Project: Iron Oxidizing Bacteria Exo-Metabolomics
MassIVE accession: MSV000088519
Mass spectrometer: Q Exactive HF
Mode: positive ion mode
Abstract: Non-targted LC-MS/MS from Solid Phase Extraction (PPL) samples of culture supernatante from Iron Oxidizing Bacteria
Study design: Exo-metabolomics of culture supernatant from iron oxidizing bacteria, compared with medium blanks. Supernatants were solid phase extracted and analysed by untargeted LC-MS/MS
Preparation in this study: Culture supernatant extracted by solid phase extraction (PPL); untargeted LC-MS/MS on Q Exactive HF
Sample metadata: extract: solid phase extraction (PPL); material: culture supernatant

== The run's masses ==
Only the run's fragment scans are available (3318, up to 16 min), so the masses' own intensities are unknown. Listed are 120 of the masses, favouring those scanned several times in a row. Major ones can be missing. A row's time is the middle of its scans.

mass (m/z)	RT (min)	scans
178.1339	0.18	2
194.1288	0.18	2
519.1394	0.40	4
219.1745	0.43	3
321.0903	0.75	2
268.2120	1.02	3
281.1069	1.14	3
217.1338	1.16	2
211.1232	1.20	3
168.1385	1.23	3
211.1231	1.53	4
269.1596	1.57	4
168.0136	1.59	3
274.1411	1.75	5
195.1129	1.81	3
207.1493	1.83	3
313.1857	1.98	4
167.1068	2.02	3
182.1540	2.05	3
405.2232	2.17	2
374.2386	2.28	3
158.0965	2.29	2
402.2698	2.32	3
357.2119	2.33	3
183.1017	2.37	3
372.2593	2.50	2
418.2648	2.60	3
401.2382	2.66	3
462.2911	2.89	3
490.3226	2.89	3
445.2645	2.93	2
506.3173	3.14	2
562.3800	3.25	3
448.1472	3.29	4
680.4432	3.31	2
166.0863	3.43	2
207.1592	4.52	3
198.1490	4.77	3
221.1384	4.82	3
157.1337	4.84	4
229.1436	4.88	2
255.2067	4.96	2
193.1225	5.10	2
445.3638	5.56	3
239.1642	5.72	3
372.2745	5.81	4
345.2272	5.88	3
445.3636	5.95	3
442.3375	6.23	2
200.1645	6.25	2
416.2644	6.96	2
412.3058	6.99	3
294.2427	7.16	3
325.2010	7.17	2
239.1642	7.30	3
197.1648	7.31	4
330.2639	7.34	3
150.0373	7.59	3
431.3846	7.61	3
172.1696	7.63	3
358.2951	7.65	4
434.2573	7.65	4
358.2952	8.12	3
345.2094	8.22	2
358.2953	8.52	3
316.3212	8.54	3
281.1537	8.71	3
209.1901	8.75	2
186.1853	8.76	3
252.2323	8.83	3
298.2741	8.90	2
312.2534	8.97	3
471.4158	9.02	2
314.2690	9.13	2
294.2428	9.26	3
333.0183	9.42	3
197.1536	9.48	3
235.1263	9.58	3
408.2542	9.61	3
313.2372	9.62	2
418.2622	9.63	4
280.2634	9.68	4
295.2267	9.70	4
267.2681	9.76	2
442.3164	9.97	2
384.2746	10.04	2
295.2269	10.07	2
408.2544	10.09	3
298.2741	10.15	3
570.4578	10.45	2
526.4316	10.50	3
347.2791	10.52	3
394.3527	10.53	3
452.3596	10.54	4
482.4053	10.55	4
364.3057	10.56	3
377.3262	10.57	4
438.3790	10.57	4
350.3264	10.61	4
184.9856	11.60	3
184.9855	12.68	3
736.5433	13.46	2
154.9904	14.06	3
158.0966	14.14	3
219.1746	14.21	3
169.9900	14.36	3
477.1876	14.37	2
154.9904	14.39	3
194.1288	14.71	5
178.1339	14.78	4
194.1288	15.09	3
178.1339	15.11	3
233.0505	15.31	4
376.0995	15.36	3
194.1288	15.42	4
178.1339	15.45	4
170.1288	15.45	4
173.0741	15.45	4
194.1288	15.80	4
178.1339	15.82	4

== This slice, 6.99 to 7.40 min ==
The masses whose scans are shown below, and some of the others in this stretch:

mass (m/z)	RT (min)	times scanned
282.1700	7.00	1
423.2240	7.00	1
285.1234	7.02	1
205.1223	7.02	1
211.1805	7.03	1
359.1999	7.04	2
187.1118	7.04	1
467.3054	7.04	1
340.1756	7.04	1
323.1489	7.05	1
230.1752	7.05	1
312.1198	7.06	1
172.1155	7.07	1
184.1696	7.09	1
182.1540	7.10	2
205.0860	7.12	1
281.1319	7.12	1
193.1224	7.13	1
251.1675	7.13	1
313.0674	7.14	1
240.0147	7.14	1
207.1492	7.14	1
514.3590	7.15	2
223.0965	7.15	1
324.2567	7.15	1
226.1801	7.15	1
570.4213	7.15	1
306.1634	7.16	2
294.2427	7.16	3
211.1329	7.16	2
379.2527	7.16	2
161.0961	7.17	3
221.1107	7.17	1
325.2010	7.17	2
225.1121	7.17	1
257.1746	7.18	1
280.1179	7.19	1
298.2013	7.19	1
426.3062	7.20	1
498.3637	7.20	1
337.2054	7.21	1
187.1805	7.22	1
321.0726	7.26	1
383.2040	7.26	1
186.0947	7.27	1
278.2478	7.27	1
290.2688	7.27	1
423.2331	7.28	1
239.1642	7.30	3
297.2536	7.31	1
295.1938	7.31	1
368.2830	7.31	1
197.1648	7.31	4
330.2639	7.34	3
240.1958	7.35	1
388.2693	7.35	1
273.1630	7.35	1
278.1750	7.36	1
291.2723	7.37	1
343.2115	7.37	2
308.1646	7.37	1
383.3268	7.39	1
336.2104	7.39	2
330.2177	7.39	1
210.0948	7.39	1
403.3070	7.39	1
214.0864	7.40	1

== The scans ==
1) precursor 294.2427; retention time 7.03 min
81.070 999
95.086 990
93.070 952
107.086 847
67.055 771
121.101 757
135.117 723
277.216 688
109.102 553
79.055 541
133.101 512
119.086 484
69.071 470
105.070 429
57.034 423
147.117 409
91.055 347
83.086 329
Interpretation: Composition C18H32NO2+; not identified further. Confidence 1.00.
Fragment ions: 147.117: C11H15+ | 135.117: C10H15+ | 133.101: C10H13+ | 121.101: C9H13+ | 119.086: C9H11+ | 109.102: C8H13+ | 107.086: C8H11+ | 105.070: C8H9+ | 95.086: C7H11+ | 93.070: C7H9+ | 91.055: C7H7+ | 83.086: C6H11+ | 81.070: C6H9+ | 79.055: C6H7+ | 69.071: C5H9+ | 67.055: C5H7+ | 57.034: C3H5O+

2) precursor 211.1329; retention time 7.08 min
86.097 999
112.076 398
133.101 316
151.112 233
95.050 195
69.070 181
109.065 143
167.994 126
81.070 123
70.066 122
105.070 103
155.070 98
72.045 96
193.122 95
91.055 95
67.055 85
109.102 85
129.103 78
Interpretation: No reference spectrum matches. No confident formula. Precursor loses C2H4O2 to 151.112. Small ions: 133.101 C10H13+, 109.102 C8H13+, 109.065 C7H9O+, 105.070 C8H9+, 95.050 C6H7O+, 91.055 C7H7+, 86.097 C5H12N+, 81.070 C6H9+, 69.070 C5H9+, 67.055 C5H7+. Often a marker: 86.097 (leucine or isoleucine immonium); isomers are possible.

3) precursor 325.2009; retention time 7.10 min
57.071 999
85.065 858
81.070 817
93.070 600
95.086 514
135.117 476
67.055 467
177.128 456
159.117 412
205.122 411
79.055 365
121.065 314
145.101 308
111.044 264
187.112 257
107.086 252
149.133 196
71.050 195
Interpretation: Ion C18H29O5+, likely [M+H]+ of C18H28O5; structure open. Confidence 0.79.
Fragment ions: 205.122: C13H17O2+ | 177.128: C12H17O+ | 159.117: C12H15+ | 149.133: C11H17+ | 145.101: C11H13+ | 135.117: C10H15+ | 121.065: C8H9O+ | 111.044: C6H7O2+ | 107.086: C8H11+ | 95.086: C7H11+ | 93.070: C7H9+ | 85.065: C5H9O+ | 81.070: C6H9+ | 79.055: C6H7+ | 71.050: C4H7O+ | 67.055: C5H7+ | 57.071: C4H9+

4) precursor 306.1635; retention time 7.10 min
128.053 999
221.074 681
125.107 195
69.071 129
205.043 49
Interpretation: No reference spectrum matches. No confident formula. Small ions: 125.107 C7H13N2+, 69.071 C5H9+.

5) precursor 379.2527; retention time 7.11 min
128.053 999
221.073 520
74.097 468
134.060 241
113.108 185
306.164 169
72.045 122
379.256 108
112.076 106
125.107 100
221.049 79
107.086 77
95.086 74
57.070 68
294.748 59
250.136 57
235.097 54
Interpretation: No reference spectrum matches. No confident formula. Small ions: 134.060 C8H8NO+, 125.107 C7H13N2+, 113.108 C6H13N2+, 112.076 C6H10NO+, 107.086 C8H11+, 95.086 C7H11+, 74.097 C4H12N+, 72.045 C3H6NO+, 57.070 C4H9+.

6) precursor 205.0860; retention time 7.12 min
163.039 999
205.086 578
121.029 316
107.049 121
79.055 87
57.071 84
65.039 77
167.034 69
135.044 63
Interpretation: Composition C12H13O3+; not identified further. Confidence 0.99.
Fragment ions: 205.086: C12H13O3+ precursor | 163.039: C9H7O3+ (loss of C3H6) | 135.044: C8H7O2+ (loss of C4H6O) | 121.029: C7H5O2+ (loss of C5H8O) | 107.049: C7H7O+ (loss of C5H6O2) | 79.055: C6H7+ | 65.039: C5H5+ | 57.071: C4H9+

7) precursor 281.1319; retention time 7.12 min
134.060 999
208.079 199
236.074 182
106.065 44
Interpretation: Ion formula probably C14H21N2O2S+. Confidence 0.57.
Fragment ions: 236.074: C12H14NO2S+ (loss of C2H7N) | 208.079: C11H14NOS+ (loss of C3H7NO) | 134.060: C8H8NO+ | 106.065: C7H8N+

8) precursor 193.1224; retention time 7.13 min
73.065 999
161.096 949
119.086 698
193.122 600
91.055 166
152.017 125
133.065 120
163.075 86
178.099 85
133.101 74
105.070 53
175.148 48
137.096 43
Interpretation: Composition C12H17O2+; not identified further. Confidence 1.00.
Fragment ions: 193.122: C12H17O2+ precursor | 163.075: C10H11O2+ (loss of C2H6) | 161.096: C11H13O+ (loss of CH4O) | 137.096: C9H13O+ (loss of C3H4O) | 133.101: C10H13+ (loss of C2H4O2) | 133.065: C9H9O+ (loss of C3H8O) | 119.086: C9H11+ (loss of C3H6O2) | 105.070: C8H9+ (loss of C4H8O2) | 91.055: C7H7+ | 73.065: C4H9O+
Chance of each structure for C12H16O2 [M+H]+: 1-[4-(2-methoxypropan-2-yl)phenyl]ethanone, COC(C)(C)c1ccc(C(C)=O)cc1: 0.32 | other: 0.68

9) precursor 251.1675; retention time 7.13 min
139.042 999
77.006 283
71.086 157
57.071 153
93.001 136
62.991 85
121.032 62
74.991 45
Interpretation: Composition C12H27O3S+; not identified further. Confidence 0.94.
Fragment ions: 139.042: C4H11O3S+ | 121.032: C4H9O2S+ | 93.001: C2H5O2S+ | 77.006: C2H5OS+ | 74.991: C2H3OS+ | 71.086: C5H11+ | 62.991: CH3OS+ | 57.071: C4H9+

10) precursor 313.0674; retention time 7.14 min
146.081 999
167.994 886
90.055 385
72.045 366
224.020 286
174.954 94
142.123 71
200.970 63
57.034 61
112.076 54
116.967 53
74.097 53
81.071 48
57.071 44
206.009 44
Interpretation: Ion C13H17N2O3S2+, likely [M+H]+ of C13H16N2O3S2; structure open. Confidence 0.93. Class: Benzothiazoles.
Fragment ions: 224.020: C10H10NOS2+ (loss of C3H7NO2) | 206.009: C10H8NS2+ | 167.994: C7H6NS2+ | 146.081: C6H12NO3+ | 112.076: C6H10NO+ | 90.055: C3H8NO2+ | 81.071: C6H9+ | 74.097: C4H12N+ | 72.045: C3H6NO+ | 57.071: C4H9+ | 57.034: C3H5O+

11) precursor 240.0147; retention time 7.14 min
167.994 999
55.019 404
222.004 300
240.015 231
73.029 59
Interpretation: [M+H]+ of C10H9NO2S2, probably 3-(1,3-benzothiazol-2-ylsulfanyl)propanoic acid, O=C(O)CCSc1nc2ccccc2s1. Confidence 0.74.
Fragment ions: 240.015: C10H10NO2S2+ precursor | 222.004: C10H8NOS2+ (loss of H2O) | 167.994: C7H6NS2+ (piece *Sc1nc2ccccc2s1) | 73.029: C3H5O2+ | 55.019: C3H3O+
Chance of each structure for C10H9NO2S2 [M+H]+: 3-(1,3-benzothiazol-2-ylsulfanyl)propanoic acid, O=C(O)CCSc1nc2ccccc2s1: 0.74 | other: 0.26

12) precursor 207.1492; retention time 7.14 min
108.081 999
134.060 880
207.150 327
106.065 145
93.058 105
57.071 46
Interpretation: Ion C12H19N2O+, likely [M+H]+ of C12H18N2O; structure open. Confidence 0.98.
Fragment ions: 207.150: C12H19N2O+ precursor | 134.060: C8H8NO+ (loss of C4H11N) | 108.081: C7H10N+ (loss of C5H9NO) | 106.065: C7H8N+ | 93.058: C6H7N+• | 57.071: C4H9+
Chance of each structure for C12H18N2O [M+H]+: 1-methyl-3-(2-methylpropyl)-1-phenylurea, CC(C)CNC(=O)N(C)c1ccccc1: 0.07 | 3-butyl-1-methyl-1-phenylurea, CCCCNC(=O)N(C)c1ccccc1: 0.06 | other: 0.87

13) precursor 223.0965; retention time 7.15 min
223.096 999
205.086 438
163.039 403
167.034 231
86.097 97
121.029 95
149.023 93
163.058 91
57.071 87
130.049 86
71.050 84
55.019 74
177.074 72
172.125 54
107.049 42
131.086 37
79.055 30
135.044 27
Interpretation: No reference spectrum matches. No confident formula. Precursor loses H2O to 205.086, C4H8 to 167.034. Small ions: 149.023 C8H5O3+, 131.086 C10H11+, 107.049 C7H7O+, 86.097 C5H12N+, 79.055 C6H7+, 71.050 C4H7O+, 57.071 C4H9+. Often a marker: 149.023 (phthalate), 86.097 (leucine or isoleucine immonium); isomers are possible.

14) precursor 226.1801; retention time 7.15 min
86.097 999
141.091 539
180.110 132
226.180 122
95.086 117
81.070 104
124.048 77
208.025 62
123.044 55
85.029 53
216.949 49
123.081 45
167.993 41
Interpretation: Ion C13H24NO2+, likely [M+H]+ of C13H23NO2; structure open. Confidence 0.70.
Fragment ions: 226.180: C13H24NO2+ precursor | 141.091: C8H13O2+ (loss of C5H11N) | 123.081: C8H11O+ | 123.044: C7H7O2+ | 95.086: C7H11+ | 86.097: C5H12N+ | 85.029: C4H5O2+ | 81.070: C6H9+

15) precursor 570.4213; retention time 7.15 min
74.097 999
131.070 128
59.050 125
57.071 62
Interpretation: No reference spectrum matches. Candidate ion formulas, none certain: C28H60NO10+, score 0.56. Under C28H60NO10+: peaks explained: 131.070 C6H11O3+, 59.050 C3H7O+, 57.071 C4H9+.

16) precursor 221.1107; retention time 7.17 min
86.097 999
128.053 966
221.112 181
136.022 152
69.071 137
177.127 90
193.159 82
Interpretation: [M+H]+ of C12H16N2S; a weak lead is N-phenylpiperidine-1-carbothioamide, S=C(Nc1ccccc1)N1CCCCC1 or something close to it. Confidence 0.51. Class: Benzene and substituted derivatives.
Fragment ions: 221.112: C12H17N2S+ precursor | 136.022: C7H6NS+ (loss of C5H11N) | 128.053: C6H10NS+ (loss of C6H7N) | 86.097: C5H12N+ | 69.071: C5H9+
Chance of each structure for C12H16N2S [M+H]+: N-phenylpiperidine-1-carbothioamide, S=C(Nc1ccccc1)N1CCCCC1: 0.41 | other: 0.59

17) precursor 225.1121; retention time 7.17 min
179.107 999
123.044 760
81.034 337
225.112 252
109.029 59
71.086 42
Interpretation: Ion C12H17O4+, likely [M+H]+ of C12H16O4; structure open. Confidence 0.99.
Fragment ions: 225.112: C12H17O4+ precursor | 179.107: C11H15O2+ (loss of CH2O2) | 123.044: C7H7O2+ | 109.029: C6H5O2+ | 81.034: C5H5O+ | 71.086: C5H11+

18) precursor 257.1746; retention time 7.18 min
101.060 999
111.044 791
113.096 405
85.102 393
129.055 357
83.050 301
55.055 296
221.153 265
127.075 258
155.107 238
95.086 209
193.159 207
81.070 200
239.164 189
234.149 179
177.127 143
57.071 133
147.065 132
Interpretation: Composition C14H25O4+; not identified further. Confidence 1.00.
Fragment ions: 239.164: C14H23O3+ (loss of H2O) | 221.153: C14H21O2+ (loss of 2 H2O) | 193.159: C13H21O+ (loss of CH2O2 + H2O) | 177.127: C12H17O+ | 155.107: C9H15O2+ | 147.065: C6H11O4+ | 129.055: C6H9O3+ | 127.075: C7H11O2+ | 113.096: C7H13O+ | 111.044: C6H7O2+ | 101.060: C5H9O2+ | 95.086: C7H11+ | 85.102: C6H13+ | 83.050: C5H7O+ | 81.070: C6H9+ | 57.071: C4H9+ | 55.055: C4H7+

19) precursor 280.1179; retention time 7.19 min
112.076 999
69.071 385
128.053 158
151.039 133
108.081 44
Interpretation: Ion C14H18NO5+, likely [M+H]+ of C14H17NO5; structure open. Confidence 0.92.
Fragment ions: 151.039: C8H7O3+ | 112.076: C6H10NO+ | 108.081: C7H10N+ | 69.071: C5H9+

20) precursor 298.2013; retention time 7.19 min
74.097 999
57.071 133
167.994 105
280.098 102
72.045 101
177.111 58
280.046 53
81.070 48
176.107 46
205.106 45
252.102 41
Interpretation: Composition C16H28NO4+; not identified further. Confidence 0.97.
Fragment ions: 81.070: C6H9+ | 74.097: C4H12N+ | 72.045: C3H6NO+ | 57.071: C4H9+

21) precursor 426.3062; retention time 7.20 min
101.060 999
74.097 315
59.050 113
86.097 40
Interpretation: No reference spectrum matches. Candidate ion formulas, none certain: C20H44NO8+, score 0.89. Under C20H44NO8+: peaks explained: 101.060 C5H9O2+, 59.050 C3H7O+.

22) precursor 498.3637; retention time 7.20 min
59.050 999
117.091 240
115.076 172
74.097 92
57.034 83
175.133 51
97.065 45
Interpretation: Ion C24H52NO9+, likely [M+NH4]+ of C24H48O9; structure open. Confidence 0.88. Class: Organooxygen compounds.
Fragment ions: 175.133: C9H19O3+ | 117.091: C6H13O2+ | 115.076: C6H11O2+ | 97.065: C6H9O+ | 59.050: C3H7O+ | 57.034: C3H5O+

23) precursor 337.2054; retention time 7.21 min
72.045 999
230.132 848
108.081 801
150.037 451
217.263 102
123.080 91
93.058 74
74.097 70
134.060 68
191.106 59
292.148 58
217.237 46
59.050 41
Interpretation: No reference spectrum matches. Candidate ion formulas, none certain: C17H29N4OS+, score 0.34. Small ions: 108.081 C7H10N+, 74.097 C4H12N+, 72.045 C3H6NO+.

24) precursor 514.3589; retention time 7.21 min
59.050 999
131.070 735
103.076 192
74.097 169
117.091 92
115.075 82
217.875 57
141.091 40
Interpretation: Ion C24H52NO10+, likely [M+NH4]+ of C24H48O10; structure open. Confidence 0.96.
Fragment ions: 141.091: C8H13O2+ | 131.070: C6H11O3+ | 117.091: C6H13O2+ | 115.075: C6H11O2+ | 103.076: C5H11O2+ | 59.050: C3H7O+
Chance of each structure for C24H48O10 [M+NH4]+: CC(O)COC(C)COC(C)COC(C)COC(C)COC(C)COC(C)COC(C)C(=O)O (in silico): 0.16 | CC(O)COC(C)COC(C)COC(C)C(=O)OC(C)COC(C)COC(C)COC(C)CO: 0.08 | CC(O)COC(C)COC(C)COC(C)COC(C)COC(C)COC(C)COCCC(=O)O: 0.04 | other: 0.72

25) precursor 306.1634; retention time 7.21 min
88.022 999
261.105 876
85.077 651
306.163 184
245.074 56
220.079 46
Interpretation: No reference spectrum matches. No confident formula. Precursor loses C2H7N to 261.105. Small ions: 85.077 C4H9N2+.

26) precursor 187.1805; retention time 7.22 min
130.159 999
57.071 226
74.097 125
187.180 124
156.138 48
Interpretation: Ion C10H23N2O+, likely [M+H]+ of C10H22N2O; structure open. Confidence 0.96.
Fragment ions: 187.180: C10H23N2O+ precursor | 156.138: C9H18NO+ (loss of CH5N) | 130.159: C8H20N+ (loss of C2H3NO) | 74.097: C4H12N+ | 57.071: C4H9+
Chance of each structure for C10H22N2O [M+H]+: 1,1-dibutyl-3-methylurea, CCCCN(CCCC)C(=O)NC: 0.31 | other: 0.69

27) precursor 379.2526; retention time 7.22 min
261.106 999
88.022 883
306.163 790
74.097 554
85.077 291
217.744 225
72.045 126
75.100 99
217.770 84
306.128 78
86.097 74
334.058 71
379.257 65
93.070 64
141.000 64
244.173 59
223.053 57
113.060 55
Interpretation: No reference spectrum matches. No confident formula. Small ions: 113.060 C6H9O2+, 93.070 C7H9+, 86.097 C5H12N+, 85.077 C4H9N2+, 74.097 C4H12N+, 72.045 C3H6NO+.

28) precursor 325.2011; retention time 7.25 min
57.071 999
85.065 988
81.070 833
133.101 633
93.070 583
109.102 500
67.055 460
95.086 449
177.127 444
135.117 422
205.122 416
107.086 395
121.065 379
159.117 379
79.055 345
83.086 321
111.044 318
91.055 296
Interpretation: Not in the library, but it fragments like Sterebin A (CC(=O)C=CC1C(C)(O)C(O)C(O)C2C(C)(C)CCCC21C) offset by +13.9793 = +O -H2. Likely C18H28O5, observed as [M+H]+. The formula is firmer than the structure.
Fragment ions: 159.117: C12H15+ | 135.117: C10H15+ | 133.101: C10H13+ | 121.065: C8H9O+ | 111.044: C6H7O2+ | 109.102: C8H13+ | 107.086: C8H11+ | 95.086: C7H11+ | 93.070: C7H9+ | 91.055: C7H7+ | 85.065: C5H9O+ | 83.086: C6H11+ | 81.070: C6H9+ | 79.055: C6H7+ | 67.055: C5H7+ | 57.071: C4H9+

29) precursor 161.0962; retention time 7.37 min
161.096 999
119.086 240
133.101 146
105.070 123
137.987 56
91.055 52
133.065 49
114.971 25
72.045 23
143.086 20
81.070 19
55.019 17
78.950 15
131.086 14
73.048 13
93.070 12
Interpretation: Composition C11H13O+; not identified further. Confidence 1.00.
Fragment ions: 161.096: C11H13O+ precursor | 143.086: C11H11+ (loss of H2O) | 133.101: C10H13+ (loss of CO) | 133.065: C9H9O+ (loss of C2H4) | 131.086: C10H11+ (loss of CH2O) | 119.086: C9H11+ (loss of C2H2O) | 105.070: C8H9+ (loss of C3H4O) | 93.070: C7H9+ (loss of C4H4O) | 91.055: C7H7+ (loss of C4H6O) | 81.070: C6H9+ (loss of C5H4O) | 55.019: C3H3O+

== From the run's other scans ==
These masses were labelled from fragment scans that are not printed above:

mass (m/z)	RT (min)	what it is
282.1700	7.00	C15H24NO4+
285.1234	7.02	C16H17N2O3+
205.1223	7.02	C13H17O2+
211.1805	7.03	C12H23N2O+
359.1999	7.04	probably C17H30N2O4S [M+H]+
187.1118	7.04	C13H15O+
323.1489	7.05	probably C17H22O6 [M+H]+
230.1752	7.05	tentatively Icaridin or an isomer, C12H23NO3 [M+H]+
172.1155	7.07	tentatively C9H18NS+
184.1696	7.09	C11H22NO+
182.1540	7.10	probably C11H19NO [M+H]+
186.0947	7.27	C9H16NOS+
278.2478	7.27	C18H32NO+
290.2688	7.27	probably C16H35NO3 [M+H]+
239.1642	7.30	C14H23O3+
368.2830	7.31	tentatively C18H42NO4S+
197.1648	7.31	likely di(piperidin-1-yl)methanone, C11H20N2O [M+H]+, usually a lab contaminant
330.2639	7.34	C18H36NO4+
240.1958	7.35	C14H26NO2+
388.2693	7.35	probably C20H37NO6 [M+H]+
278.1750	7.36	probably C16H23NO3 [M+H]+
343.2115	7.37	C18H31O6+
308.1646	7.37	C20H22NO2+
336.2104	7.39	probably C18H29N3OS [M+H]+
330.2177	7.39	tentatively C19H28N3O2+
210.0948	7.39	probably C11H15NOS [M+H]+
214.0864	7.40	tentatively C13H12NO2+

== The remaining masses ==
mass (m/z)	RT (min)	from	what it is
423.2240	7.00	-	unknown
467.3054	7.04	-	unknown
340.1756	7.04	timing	probably [M+NH4]+ of the molecule that gives 323.1489 (C17H22O6)
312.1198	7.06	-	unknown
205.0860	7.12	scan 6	C12H13O3+
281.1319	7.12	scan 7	tentatively C14H21N2O2S+
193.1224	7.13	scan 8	C12H17O2+
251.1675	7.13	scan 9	C12H27O3S+
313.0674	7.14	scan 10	probably C13H16N2O3S2 [M+H]+
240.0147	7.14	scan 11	likely 3-(1,3-benzothiazol-2-ylsulfanyl)propanoic acid, C10H9NO2S2 [M+H]+
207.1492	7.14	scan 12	probably C12H18N2O [M+H]+
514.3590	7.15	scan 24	probably C24H48O10 [M+NH4]+
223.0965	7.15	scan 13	unknown
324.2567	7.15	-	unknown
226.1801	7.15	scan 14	probably C13H23NO2 [M+H]+
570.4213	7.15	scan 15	unknown
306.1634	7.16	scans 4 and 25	unknown
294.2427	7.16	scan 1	C18H32NO2+
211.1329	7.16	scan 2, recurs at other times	unknown (perhaps background, or a peak's tail)
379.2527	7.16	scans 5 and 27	unknown
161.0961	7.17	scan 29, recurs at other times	C11H13O+ (perhaps background, or a peak's tail)
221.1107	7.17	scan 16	tentatively N-phenylpiperidine-1-carbothioamide or an isomer, C12H16N2S [M+H]+
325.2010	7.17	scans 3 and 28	probably C18H28O5 [M+H]+
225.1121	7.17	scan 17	probably C12H16O4 [M+H]+
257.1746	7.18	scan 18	C14H25O4+
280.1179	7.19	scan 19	probably C14H17NO5 [M+H]+
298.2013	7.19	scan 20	C16H28NO4+
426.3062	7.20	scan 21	unknown
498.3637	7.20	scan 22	probably C24H48O9 [M+NH4]+
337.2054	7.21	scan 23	unknown
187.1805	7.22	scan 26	probably C10H22N2O [M+H]+
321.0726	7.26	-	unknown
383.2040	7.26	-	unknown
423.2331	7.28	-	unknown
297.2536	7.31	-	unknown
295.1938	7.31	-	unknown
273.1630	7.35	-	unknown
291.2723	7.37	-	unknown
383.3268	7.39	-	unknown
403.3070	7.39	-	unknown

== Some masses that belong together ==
- At 7.05 min, 2 masses probably come from one molecule, C17H22O6: 323.1489 [M+H]+ and 340.1756 [M+NH4]+.